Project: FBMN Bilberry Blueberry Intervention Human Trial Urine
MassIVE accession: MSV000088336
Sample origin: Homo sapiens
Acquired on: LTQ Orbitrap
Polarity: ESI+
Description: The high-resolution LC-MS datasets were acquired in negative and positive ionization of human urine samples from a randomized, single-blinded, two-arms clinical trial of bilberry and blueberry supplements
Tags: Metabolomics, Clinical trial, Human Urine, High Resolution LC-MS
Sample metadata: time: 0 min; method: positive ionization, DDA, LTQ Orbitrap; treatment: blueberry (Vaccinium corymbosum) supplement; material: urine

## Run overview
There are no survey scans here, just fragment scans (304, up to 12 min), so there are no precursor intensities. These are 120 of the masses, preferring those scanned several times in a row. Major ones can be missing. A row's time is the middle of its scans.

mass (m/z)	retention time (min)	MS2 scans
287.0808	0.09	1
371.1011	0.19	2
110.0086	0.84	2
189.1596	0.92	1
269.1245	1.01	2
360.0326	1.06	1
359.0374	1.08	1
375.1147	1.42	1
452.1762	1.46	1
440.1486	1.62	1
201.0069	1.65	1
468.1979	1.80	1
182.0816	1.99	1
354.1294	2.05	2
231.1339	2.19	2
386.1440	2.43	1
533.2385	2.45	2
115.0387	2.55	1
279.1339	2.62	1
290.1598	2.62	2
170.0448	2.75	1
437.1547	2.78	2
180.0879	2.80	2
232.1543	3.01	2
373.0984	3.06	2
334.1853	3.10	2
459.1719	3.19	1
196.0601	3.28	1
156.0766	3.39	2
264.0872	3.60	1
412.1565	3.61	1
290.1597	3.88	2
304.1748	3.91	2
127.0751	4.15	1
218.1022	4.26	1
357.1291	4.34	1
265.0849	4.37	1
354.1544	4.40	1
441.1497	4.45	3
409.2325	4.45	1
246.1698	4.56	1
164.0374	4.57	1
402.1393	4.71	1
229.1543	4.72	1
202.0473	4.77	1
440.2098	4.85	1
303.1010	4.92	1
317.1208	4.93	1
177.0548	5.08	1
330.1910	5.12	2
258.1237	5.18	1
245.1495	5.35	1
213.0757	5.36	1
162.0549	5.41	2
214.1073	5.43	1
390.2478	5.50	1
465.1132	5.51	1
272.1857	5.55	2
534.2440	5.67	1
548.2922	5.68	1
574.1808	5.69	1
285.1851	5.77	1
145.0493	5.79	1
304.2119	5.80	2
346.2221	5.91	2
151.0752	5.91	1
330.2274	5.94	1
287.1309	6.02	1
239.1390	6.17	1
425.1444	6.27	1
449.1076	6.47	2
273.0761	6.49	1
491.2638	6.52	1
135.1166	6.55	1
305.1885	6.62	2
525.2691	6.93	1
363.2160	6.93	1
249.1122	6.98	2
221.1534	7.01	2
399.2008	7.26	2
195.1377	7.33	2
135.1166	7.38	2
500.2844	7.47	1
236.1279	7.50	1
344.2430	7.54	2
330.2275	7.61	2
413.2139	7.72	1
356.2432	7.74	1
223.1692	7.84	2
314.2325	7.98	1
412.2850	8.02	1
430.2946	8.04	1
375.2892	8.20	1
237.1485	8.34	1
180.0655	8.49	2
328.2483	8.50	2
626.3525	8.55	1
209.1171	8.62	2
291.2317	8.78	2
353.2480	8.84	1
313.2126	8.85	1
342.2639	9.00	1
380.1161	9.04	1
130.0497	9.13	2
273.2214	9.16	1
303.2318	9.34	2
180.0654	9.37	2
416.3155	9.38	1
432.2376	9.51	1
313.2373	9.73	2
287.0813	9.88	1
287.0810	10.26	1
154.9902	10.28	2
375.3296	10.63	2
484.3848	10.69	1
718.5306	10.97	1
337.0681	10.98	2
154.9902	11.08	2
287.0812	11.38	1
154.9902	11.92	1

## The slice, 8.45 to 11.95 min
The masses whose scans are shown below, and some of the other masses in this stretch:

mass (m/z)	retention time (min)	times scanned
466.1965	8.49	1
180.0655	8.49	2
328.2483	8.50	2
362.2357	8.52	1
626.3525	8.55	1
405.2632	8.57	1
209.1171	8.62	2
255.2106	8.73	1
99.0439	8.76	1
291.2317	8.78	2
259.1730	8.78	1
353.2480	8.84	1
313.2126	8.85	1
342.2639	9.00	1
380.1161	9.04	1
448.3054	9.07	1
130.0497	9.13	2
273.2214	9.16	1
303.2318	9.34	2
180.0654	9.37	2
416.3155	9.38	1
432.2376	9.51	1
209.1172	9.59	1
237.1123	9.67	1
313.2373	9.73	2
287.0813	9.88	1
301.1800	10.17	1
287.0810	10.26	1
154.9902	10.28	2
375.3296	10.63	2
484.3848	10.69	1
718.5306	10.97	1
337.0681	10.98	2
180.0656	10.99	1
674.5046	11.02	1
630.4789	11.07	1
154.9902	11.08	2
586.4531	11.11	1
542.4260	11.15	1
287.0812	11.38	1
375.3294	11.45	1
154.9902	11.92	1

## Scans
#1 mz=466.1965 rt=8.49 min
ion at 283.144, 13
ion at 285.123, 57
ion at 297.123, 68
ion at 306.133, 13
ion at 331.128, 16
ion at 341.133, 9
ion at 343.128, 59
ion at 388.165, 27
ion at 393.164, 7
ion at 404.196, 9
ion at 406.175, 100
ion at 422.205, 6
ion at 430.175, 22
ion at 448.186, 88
Likely formula C25H27N3O6 ([M+H]+, ion C25H28N3O6+). Estimated probability 0.95. Likely class: Tetrapyrroles and derivatives.
Peaks: 448.186: C25H26N3O5+ | 430.175: C25H24N3O4+ | 422.205: C24H28N3O4+ | 406.175: C23H24N3O4+ | 404.196: C24H26N3O3+ | 388.165: C23H22N3O3+ | 343.128: C18H19N2O5+ | 331.128: C17H19N2O5+ | 306.133: C16H20NO5+ | 297.123: C17H17N2O3+ | 285.123: C16H17N2O3+ | 283.144: C17H19N2O2+
Candidates for C25H27N3O6 [M+H]+, with the chance of each: Uroerythrin, C=CC1=C(C)C(=O)N=C1C=c1[nH]c(=Cc2[nH]c(O)c(C)c2CCC(=O)O)c(CCC(=O)O)c1C 0.25 | C=CC1=C(C)C(=Cc2[nH]c(C=C3NC(=O)C(C)=C3CCC(=O)O)c(CCC(=O)O)c2C)NC1=O 0.23 | none of these 0.52

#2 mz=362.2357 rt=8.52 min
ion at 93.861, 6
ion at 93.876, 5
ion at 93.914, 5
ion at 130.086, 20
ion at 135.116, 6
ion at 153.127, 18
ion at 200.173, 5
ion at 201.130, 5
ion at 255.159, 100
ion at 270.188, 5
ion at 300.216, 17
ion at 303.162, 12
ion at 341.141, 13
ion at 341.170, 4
Precursor loses C3H9N to 303.162. Ranked ion formulas (unconfirmed): C18H36NO4S+ 0.75. Top candidate: [M+H]+ of C18H35NO4S. Under C18H36NO4S+: peaks explained: 303.162 C15H27O4S+, 300.216 C16H30NO4+, 270.188 C15H28NOS+, 255.159 C14H23O4+, 201.130 C11H21OS+, 153.127 C10H17O+, 135.116 C10H15+, 130.086 C6H12NO2+.

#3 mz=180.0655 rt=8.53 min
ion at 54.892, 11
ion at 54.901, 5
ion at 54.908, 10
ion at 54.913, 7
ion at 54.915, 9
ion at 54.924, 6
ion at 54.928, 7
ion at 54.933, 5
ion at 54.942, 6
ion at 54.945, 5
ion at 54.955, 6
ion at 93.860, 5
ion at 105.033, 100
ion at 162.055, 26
Likely Hippuric acid, O=C(O)CNC(=O)c1ccccc1 or a close isomer (C9H9NO3, [M+H]+). Estimated probability 0.78. Likely class: Benzene and substituted derivatives.
Peaks: 162.055: C9H8NO2+ | 105.033: C7H5O+
Candidates for C9H9NO3 [M+H]+, with the chance of each: Hippuric acid, O=C(O)CNC(=O)c1ccccc1 0.36 | none of these 0.64

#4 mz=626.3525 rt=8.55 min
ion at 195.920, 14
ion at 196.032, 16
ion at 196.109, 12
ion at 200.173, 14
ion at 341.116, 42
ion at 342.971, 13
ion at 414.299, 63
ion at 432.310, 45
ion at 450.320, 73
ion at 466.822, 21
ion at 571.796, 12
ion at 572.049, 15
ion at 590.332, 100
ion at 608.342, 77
Ion formula probably C32H52NO11+. Estimated probability 0.81.
Peaks: 608.342: C32H50NO10+ | 590.332: C32H48NO9+ | 450.320: C26H44NO5+ | 432.310: C26H42NO4+ | 414.299: C26H40NO3+ | 341.116: C23H17O3+ | 196.109: C11H16O3+•

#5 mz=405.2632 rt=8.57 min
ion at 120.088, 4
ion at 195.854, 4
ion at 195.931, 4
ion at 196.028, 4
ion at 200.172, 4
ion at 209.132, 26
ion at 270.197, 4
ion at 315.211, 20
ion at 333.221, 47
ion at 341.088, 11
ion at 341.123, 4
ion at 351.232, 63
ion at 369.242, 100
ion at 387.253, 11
Likely formula C24H36O5 ([M+H]+, ion C24H37O5+). Estimated probability 0.86. Likely class: Steroids and steroid derivatives.
Peaks: 387.253: C24H35O4+ | 369.242: C24H33O3+ | 351.232: C24H31O2+ | 333.221: C24H29O+ | 315.211: C24H27+ | 209.132: C16H17+
Candidates for C24H36O5 [M+H]+, with the chance of each: 12alpha-hydroxy-3,7-diketocholanic acid, CC(CCC(=O)O)C1CCC2C3C(=O)CC4CC(=O)CCC4(C)C3CC(O)C12C 0.12 | 3alpha,12alpha-Dihydroxy-6-oxo-5beta-chol-7-en-24-oic Acid, CC(CCC(=O)O)C1CCC2C3=CC(=O)C4CC(O)CCC4(C)C3CC(O)C21C 0.06 | none of these 0.82

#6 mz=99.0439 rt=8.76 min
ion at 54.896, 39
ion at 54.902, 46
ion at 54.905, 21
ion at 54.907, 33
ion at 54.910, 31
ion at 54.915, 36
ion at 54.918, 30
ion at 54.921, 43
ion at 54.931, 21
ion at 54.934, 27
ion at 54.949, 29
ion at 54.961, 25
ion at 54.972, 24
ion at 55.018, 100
Composition C5H7O2+; not identified further. Much of the strong signal is not assigned to this ion.

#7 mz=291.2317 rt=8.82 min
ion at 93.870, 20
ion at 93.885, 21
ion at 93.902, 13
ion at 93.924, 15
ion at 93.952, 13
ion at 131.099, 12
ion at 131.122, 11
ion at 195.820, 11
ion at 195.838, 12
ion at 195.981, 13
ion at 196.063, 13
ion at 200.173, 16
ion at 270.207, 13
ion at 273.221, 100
Composition C19H31O2+; not identified further. Much of the strong signal is not assigned to this ion.

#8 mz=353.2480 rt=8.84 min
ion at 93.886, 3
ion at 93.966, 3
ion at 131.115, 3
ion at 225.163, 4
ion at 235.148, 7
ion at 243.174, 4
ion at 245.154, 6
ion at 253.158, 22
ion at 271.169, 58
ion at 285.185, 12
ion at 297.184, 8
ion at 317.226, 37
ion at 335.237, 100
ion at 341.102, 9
Composition C24H33O2+; not identified further. Estimated probability 0.97. Likely class: Steroids and steroid derivatives.
Peaks: 335.237: C24H31O+ | 317.226: C24H29+ | 297.184: C20H25O2+ | 285.185: C19H25O2+ | 271.169: C18H23O2+ | 253.158: C18H21O+ | 245.154: C16H21O2+ | 235.148: C18H19+

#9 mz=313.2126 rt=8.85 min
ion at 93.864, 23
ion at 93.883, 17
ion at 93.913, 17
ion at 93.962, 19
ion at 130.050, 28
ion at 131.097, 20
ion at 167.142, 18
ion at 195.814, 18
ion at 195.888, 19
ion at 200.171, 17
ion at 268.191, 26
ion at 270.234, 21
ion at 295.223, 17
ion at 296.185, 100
Composition C19H30NaO2+; not identified further. This ion alone may not settle the call. Much of the strong signal is not assigned to this ion.

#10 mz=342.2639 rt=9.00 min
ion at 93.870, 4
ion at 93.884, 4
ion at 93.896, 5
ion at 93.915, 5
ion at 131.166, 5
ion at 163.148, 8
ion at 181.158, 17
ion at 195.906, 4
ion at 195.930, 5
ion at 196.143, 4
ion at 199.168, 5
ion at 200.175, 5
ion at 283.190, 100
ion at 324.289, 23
Composition C19H36NO4+; not identified further. Estimated probability 0.94. Likely class: Fatty Acyls.
Peaks: 283.190: C16H27O4+ | 199.168: C12H23O2+ | 181.158: C12H21O+ | 163.148: C12H19+

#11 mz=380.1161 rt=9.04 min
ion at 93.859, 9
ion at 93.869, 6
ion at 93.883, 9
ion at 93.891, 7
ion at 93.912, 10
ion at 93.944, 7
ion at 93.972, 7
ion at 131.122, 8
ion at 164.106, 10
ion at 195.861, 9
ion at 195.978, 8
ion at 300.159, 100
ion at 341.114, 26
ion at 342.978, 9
Ion formula probably C18H22NO6S+. Estimated probability 0.57.
Peaks: 300.159: C18H22NO3+ | 164.106: C10H14NO+

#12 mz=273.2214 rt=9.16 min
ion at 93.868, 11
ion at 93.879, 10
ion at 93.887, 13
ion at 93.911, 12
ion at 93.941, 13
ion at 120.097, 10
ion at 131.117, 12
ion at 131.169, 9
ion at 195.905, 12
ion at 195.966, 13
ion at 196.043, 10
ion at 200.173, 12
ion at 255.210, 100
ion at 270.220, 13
Ion formula probably C19H29O+. Much of the strong signal is not assigned to this ion.

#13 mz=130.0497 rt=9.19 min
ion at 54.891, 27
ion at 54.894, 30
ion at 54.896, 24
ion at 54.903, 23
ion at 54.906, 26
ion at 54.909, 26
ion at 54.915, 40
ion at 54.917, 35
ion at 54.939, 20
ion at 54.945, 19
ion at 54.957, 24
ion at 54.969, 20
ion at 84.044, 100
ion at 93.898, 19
Likely formula C5H7NO3 ([M+H]+, ion C5H8NO3+). Much of the strong signal is not assigned to this ion.

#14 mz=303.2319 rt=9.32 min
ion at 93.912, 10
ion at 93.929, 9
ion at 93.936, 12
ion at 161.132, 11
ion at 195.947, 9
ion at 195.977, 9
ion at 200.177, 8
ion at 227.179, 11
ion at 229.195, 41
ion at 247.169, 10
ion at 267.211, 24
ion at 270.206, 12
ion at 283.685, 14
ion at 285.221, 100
Likely formula C20H30O2 ([M+H]+, ion C20H31O2+). Estimated probability 0.87.
Peaks: 285.221: C20H29O+ | 267.211: C20H27+ | 247.169: C16H23O2+ | 229.195: C17H25+ | 227.179: C17H23+ | 161.132: C12H17+

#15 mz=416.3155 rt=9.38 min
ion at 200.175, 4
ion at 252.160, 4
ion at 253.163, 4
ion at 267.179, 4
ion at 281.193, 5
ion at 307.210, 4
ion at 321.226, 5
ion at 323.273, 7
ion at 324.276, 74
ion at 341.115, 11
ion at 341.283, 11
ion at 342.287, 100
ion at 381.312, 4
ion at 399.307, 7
Ion formula probably C26H42NO3+. Much of the strong signal is not assigned to this ion.

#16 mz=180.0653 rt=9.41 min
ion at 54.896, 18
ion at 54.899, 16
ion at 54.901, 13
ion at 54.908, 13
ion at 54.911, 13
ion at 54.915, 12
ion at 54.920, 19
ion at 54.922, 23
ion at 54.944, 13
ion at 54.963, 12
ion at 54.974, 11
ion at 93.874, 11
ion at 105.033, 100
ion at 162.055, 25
Likely Hippuric acid, O=C(O)CNC(=O)c1ccccc1 or a close isomer (C9H9NO3, [M+H]+). Much of the strong signal is not assigned to this ion.

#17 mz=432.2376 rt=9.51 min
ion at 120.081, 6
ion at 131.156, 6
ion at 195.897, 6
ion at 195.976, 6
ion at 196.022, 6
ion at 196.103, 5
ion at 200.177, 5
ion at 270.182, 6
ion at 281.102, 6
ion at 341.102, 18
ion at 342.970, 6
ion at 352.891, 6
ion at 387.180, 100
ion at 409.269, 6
Precursor loses C2H7N to 387.180. Ranked ion formulas (unconfirmed): C24H34NO6+ 0.15.

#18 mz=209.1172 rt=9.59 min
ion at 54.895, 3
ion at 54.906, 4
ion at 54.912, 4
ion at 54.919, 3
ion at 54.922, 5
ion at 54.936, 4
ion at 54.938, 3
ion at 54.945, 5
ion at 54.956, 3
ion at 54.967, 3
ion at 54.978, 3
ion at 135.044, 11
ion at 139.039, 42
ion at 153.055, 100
Ion formula probably C12H17O3+. This scan alone may not settle the call. Estimated probability 0.85.
Peaks: 153.055: C8H9O3+ | 139.039: C7H7O3+ | 135.044: C8H7O2+

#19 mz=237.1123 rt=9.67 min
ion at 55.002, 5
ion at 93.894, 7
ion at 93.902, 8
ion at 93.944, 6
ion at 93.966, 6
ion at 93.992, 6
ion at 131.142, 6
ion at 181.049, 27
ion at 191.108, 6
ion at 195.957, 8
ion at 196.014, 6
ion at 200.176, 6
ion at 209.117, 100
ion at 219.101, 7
Likely formula C13H16O4 ([M+H]+, ion C13H17O4+). Estimated probability 0.70.
Peaks: 219.101: C13H15O3+ | 209.117: C12H17O3+ | 181.049: C9H9O4+

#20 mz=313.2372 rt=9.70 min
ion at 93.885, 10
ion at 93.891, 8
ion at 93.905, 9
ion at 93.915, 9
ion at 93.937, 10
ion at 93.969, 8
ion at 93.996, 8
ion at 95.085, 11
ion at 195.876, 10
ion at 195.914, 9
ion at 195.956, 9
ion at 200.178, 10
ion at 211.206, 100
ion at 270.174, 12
Ion formula probably C18H33O4+. Estimated probability 0.86.
Peaks: 211.206: C14H27O+ | 95.085: C7H11+

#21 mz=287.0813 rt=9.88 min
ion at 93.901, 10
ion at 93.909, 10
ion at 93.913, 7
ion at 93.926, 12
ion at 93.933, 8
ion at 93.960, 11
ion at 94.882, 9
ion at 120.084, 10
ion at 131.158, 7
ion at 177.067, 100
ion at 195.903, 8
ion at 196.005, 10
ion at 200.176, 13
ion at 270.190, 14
Ion formula probably C9H21O6P2+. This scan alone may not settle the call. Estimated probability 0.72.
Peaks: 177.067: C7H14O3P+
Candidates for C9H20O6P2 [M+H]+, with the chance of each: CCC1(COP(C)(=O)OC)COP(C)(=O)OC1 0.29 | none of these 0.71

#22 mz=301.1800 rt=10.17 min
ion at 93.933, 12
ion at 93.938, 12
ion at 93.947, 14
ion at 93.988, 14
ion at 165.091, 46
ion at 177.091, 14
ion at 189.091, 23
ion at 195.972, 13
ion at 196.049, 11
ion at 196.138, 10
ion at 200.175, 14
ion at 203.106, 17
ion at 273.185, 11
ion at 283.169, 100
Composition C19H25O3+; not identified further. Estimated probability 0.97.
Peaks: 283.169: C19H23O2+ | 203.106: C13H15O2+ | 189.091: C12H13O2+ | 177.091: C11H13O2+ | 165.091: C10H13O2+
Candidates for C19H24O3 [M+H]+, with the chance of each: 2-methoxyestrone, COc1cc2c(cc1O)CCC1C2CCC2(C)C(=O)CCC12 0.23 | 4-methoxyestrone, COc1c(O)ccc2c1CCC1C2CCC2(C)C(=O)CCC12 0.12 | adrenosterone, CC12CC(=O)C3C(CCC4=CC(=O)CCC43C)C1CCC2=O 0.06 | none of these 0.59

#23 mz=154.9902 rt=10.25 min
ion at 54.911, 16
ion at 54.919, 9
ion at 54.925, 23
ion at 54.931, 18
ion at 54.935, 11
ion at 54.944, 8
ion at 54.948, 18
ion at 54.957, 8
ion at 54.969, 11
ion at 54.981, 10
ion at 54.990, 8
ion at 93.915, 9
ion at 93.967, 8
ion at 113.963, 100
Reads as inorganic or metal-containing ion. This scan alone may not settle the call. Estimated probability 0.78.

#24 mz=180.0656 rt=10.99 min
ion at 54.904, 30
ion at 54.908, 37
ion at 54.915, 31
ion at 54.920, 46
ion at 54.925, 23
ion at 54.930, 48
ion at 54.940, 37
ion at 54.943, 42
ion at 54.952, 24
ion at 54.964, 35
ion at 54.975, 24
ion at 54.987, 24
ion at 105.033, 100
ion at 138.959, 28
Composition C9H10NO3+; not identified further. This scan alone may not settle the call. Much of the strong signal is not assigned to this ion.

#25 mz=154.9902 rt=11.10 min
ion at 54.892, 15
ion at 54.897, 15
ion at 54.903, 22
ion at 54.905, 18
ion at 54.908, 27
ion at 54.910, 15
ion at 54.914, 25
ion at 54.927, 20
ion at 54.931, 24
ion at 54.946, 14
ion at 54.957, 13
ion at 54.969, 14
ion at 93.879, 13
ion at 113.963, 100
Reads as inorganic or metal-containing ion. This scan alone may not settle the call. Estimated probability 0.78.

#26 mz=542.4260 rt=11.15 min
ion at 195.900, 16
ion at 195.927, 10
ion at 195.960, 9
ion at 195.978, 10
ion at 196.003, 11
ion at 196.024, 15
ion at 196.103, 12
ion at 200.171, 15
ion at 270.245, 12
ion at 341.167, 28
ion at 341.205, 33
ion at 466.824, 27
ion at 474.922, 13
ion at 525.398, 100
Precursor loses NH3 to 525.398.

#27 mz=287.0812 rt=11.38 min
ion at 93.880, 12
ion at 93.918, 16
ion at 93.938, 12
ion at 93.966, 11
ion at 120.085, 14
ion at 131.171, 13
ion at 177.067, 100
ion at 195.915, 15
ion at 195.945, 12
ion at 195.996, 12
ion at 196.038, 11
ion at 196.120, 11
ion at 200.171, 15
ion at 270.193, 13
Ion formula probably C9H21O6P2+. This scan alone may not settle the call. Much of the strong signal is not assigned to this ion.

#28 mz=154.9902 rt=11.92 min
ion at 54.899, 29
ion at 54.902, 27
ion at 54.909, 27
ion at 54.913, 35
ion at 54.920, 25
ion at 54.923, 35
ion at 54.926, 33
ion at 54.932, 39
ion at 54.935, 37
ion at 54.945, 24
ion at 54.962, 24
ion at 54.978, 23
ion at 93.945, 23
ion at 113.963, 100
Reads as inorganic or metal-containing ion. This scan alone may not settle the call. Estimated probability 0.78.

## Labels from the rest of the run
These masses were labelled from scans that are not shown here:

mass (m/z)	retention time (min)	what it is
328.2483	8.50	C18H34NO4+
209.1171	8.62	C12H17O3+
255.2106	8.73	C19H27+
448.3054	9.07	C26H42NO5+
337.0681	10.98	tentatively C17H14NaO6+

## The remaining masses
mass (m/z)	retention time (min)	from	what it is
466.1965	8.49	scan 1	probably C25H27N3O6 [M+H]+
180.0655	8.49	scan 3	likely Hippuric acid or an isomer, C9H9NO3 [M+H]+
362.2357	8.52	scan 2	unknown
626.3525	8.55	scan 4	tentatively C32H52NO11+
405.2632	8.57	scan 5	probably C24H36O5 [M+H]+
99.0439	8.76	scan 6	probably C5H7O2+ (the spectrum may be mixed)
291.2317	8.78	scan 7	probably C19H31O2+ (the spectrum may be mixed)
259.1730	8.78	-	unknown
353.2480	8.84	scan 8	C24H33O2+
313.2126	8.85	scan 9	probably C19H30NaO2+ (the spectrum may be mixed)
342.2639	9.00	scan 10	C19H36NO4+
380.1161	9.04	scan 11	tentatively C18H22NO6S+
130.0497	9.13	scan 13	probably C5H7NO3 [M+H]+ (the spectrum may be mixed)
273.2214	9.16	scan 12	tentatively C19H29O+ (the spectrum may be mixed)
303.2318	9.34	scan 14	probably C20H30O2 [M+H]+
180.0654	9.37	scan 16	likely Hippuric acid or an isomer, C9H9NO3 [M+H]+ (the spectrum may be mixed)
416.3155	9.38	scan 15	tentatively C26H42NO3+ (the spectrum may be mixed)
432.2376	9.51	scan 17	unknown
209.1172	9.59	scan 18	tentatively C12H17O3+
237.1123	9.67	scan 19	probably C13H16O4 [M+H]+
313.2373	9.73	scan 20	tentatively C18H33O4+
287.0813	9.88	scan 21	tentatively C9H21O6P2+
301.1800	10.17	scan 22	C19H25O3+
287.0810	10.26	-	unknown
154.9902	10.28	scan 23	probably an inorganic or metal-containing ion
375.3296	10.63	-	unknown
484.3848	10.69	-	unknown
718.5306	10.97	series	probably a PEG-type polymer or detergent, one of a series 44.026 Da apart in neutral mass
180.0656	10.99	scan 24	probably C9H10NO3+ (the spectrum may be mixed)
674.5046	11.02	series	probably a PEG-type polymer or detergent, one of a series 44.026 Da apart in neutral mass
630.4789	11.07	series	probably a PEG-type polymer or detergent, one of a series 44.026 Da apart in neutral mass
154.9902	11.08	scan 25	probably an inorganic or metal-containing ion
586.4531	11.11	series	probably a PEG-type polymer or detergent, one of a series 44.026 Da apart in neutral mass
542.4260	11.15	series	probably a PEG-type polymer or detergent, one of a series 44.026 Da apart in neutral mass
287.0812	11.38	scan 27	tentatively C9H21O6P2+ (the spectrum may be mixed)
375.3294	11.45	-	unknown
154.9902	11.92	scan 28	probably an inorganic or metal-containing ion